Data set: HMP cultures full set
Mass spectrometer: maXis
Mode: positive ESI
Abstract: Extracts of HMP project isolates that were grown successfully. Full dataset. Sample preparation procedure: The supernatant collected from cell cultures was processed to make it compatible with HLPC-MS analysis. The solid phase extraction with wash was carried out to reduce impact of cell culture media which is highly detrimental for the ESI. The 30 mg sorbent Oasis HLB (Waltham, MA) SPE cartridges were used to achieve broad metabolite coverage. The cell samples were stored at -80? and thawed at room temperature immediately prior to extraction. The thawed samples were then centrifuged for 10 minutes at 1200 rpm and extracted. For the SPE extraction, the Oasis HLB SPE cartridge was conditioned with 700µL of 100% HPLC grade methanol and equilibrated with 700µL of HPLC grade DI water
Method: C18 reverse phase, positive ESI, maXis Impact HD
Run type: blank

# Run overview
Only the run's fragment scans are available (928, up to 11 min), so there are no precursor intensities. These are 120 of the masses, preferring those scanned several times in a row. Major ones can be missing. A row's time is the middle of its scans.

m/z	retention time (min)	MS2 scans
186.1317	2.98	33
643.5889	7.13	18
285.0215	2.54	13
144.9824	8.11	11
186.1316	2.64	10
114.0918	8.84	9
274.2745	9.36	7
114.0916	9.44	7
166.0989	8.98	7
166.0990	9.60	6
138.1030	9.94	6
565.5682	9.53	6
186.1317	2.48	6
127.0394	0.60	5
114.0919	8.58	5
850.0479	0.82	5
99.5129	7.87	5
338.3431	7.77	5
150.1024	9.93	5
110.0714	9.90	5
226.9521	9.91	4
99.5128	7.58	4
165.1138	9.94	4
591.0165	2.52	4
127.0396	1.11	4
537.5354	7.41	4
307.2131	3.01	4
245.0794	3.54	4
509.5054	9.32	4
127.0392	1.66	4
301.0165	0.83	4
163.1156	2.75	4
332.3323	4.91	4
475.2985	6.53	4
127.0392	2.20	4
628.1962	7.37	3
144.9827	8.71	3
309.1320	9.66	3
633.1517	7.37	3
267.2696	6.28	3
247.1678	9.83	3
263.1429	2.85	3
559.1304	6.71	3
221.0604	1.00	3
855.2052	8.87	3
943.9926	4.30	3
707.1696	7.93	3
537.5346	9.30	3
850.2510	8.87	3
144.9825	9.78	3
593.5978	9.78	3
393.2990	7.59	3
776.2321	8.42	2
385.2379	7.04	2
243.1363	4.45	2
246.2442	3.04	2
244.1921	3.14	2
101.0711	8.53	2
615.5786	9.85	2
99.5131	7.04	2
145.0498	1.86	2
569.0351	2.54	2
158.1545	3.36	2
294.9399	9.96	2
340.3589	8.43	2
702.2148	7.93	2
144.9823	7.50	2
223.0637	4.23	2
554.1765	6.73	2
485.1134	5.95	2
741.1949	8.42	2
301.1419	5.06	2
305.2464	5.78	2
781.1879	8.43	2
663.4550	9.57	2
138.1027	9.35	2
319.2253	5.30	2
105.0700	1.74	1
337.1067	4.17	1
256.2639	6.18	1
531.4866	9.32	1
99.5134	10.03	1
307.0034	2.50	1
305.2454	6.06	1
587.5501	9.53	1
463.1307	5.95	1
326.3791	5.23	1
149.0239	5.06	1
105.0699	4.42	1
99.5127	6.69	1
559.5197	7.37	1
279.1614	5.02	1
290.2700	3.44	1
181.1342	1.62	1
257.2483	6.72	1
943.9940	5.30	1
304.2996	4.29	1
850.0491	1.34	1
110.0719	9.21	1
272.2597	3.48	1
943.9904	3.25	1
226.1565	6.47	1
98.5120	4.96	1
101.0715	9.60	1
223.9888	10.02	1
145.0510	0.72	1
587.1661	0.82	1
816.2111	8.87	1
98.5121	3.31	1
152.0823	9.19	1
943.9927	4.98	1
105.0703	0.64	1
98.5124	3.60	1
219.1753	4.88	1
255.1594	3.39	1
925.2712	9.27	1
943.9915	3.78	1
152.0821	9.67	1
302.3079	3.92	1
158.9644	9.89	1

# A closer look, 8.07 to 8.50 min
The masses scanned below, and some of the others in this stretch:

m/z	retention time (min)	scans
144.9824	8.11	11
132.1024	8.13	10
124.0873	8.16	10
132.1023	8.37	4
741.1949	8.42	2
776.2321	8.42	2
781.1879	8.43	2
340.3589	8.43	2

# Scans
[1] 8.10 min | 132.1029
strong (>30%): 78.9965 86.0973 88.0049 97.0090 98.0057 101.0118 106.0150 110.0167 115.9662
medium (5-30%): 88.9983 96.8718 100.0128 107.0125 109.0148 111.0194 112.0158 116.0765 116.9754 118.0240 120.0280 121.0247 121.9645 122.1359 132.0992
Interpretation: Neutral losses: CH2O2 to 86.0973. Ion formula C6H14NO2+; adduct and structure open. This scan alone may not settle the call. Much of the strong signal is not assigned to this ion.

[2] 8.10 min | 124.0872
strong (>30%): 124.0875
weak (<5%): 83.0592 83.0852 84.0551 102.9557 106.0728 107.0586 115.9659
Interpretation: Ion formula C6H10N3+; adduct and structure open. This scan alone may not settle the call.

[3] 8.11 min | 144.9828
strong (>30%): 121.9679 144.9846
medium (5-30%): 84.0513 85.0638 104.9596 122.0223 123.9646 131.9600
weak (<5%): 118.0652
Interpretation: Likely inorganic or metal-containing ion.

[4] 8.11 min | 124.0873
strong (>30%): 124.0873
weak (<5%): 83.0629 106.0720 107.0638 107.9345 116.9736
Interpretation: Tentative composition C6H10N3+. This spectrum alone may not be enough to confirm it.

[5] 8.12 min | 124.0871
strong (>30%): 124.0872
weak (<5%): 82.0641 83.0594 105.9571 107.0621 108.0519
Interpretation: Fragments: 83.0594 C4H7N2+, 82.0641 C5H8N+. Ion formula C6H10N3+; adduct and structure open.

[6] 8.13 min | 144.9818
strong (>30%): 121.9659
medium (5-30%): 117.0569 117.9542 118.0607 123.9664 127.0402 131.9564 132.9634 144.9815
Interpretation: Likely inorganic or metal-containing ion.

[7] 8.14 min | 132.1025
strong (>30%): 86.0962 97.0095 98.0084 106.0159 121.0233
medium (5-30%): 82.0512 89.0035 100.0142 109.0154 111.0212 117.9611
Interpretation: Neutral losses: CH2O2 to 86.0962. Likely formula C6H13NO2 ([M+H]+, ion C6H14NO2+). Much of the strong signal is not assigned to this ion.

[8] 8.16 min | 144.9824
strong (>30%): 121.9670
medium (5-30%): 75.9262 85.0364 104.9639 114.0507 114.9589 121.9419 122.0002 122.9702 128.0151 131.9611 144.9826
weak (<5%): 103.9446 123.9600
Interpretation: Likely inorganic or metal-containing ion.

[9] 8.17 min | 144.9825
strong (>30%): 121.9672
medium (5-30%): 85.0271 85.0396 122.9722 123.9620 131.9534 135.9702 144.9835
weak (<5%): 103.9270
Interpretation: Tentative composition C5H2N2NaS+. This scan alone may not settle the call. Much of the strong signal is not assigned to this ion.

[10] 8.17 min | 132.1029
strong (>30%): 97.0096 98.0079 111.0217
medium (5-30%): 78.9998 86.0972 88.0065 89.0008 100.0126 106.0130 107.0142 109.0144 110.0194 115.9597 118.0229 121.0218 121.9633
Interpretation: Neutral losses: CH2O2 to 86.0972. Ion formula C6H14NO2+; adduct and structure open. This scan alone may not settle the call. Much of the strong signal is not assigned to this ion.

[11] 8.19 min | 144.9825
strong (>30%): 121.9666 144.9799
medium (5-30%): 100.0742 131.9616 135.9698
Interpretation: Tentative composition C5H2N2NaS+. Much of the strong signal is not assigned to this ion.

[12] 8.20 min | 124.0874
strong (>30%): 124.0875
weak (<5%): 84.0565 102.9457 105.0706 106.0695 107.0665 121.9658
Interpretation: Tentative composition C6H10N3+. This scan alone may not settle the call.

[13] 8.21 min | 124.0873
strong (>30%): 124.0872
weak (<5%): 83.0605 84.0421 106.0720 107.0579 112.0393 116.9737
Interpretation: Ion formula C6H10N3+; adduct and structure open. This scan alone may not settle the call.

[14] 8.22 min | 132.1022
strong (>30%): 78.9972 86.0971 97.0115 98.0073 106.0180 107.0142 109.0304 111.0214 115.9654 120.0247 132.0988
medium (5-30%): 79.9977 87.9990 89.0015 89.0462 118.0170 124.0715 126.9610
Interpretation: Neutral losses: CH2O2 to 86.0971. Likely formula C6H13NO2 ([M+H]+, ion C6H14NO2+). Much of the strong signal is not assigned to this ion.

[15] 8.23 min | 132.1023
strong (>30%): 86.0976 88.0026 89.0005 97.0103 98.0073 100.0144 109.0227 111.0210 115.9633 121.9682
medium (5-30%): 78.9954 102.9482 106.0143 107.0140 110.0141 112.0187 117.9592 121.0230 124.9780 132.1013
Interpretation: Neutral losses: CH2O2 to 86.0976. Ion formula C6H14NO2+; adduct and structure open. This scan alone may not settle the call. Much of the strong signal is not assigned to this ion.

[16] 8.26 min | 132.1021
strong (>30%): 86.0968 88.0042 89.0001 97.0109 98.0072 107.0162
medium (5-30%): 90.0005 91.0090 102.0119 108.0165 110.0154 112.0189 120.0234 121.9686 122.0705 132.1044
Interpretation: Neutral losses: CH2O2 to 86.0968. Likely formula C6H13NO2 ([M+H]+, ion C6H14NO2+). Much of the strong signal is not assigned to this ion.

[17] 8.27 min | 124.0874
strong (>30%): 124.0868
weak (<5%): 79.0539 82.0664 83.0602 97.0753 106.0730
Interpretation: Neutral losses: HCN to 97.0753. Fragments: 97.0753 C5H9N2+, 83.0602 C4H7N2+. Ion formula C6H10N3+; adduct and structure open.

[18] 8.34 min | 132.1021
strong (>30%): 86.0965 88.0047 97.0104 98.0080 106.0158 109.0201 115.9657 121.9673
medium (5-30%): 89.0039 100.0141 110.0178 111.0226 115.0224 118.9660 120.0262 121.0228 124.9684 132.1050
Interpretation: Neutral losses: CH2O2 to 86.0965. Likely formula C6H13NO2 ([M+H]+, ion C6H14NO2+). Much of the strong signal is not assigned to this ion.

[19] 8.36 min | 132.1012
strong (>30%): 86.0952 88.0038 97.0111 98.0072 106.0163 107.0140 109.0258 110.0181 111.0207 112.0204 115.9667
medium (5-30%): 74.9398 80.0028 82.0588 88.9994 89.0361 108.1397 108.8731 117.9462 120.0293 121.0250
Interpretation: Neutral losses: CH2O2 to 86.0952. Ion formula C6H14NO2+; adduct and structure open. This scan alone may not settle the call. Much of the strong signal is not assigned to this ion.

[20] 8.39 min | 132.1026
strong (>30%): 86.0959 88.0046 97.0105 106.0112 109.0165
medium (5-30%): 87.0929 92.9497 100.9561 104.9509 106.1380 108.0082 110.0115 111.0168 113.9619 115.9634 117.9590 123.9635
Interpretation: Neutral losses: CH2O2 to 86.0959. Likely formula C6H13NO2 ([M+H]+, ion C6H14NO2+). Much of the strong signal is not assigned to this ion.

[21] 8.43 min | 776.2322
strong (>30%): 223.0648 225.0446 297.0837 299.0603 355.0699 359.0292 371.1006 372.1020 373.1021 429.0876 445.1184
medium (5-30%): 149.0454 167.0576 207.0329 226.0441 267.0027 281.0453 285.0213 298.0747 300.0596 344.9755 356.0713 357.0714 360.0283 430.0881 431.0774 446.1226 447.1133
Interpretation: Likely siloxane background ion. This scan alone may not settle the call.

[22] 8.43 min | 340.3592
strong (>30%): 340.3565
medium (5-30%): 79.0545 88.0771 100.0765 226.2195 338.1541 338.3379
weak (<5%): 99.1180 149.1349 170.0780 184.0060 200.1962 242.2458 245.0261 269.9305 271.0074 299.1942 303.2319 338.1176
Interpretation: Tentative composition C22H46NO+. This scan alone may not settle the call.

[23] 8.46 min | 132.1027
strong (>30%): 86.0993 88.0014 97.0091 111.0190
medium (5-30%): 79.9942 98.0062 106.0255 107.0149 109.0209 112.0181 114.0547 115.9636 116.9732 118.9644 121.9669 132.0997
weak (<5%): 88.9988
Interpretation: Ion formula C6H14NO2+; adduct and structure open. This scan alone may not settle the call. Much of the strong signal is not assigned to this ion.

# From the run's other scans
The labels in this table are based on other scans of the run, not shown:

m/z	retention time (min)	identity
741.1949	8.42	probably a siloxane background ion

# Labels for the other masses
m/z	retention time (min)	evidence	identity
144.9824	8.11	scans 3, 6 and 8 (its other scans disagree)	probably an inorganic or metal-containing ion
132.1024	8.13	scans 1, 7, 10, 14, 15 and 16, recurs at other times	probably C6H13NO2 [M+H]+ (the spectrum may be mixed) (perhaps background, or a peak's tail)
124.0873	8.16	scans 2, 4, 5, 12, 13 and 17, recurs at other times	probably C6H10N3+ (perhaps background, or a peak's tail)
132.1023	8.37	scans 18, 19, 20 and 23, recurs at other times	probably C6H13NO2 [M+H]+ (the spectrum may be mixed) (perhaps background, or a peak's tail)
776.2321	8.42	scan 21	probably a siloxane background ion
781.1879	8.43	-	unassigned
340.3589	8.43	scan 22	tentatively C22H46NO+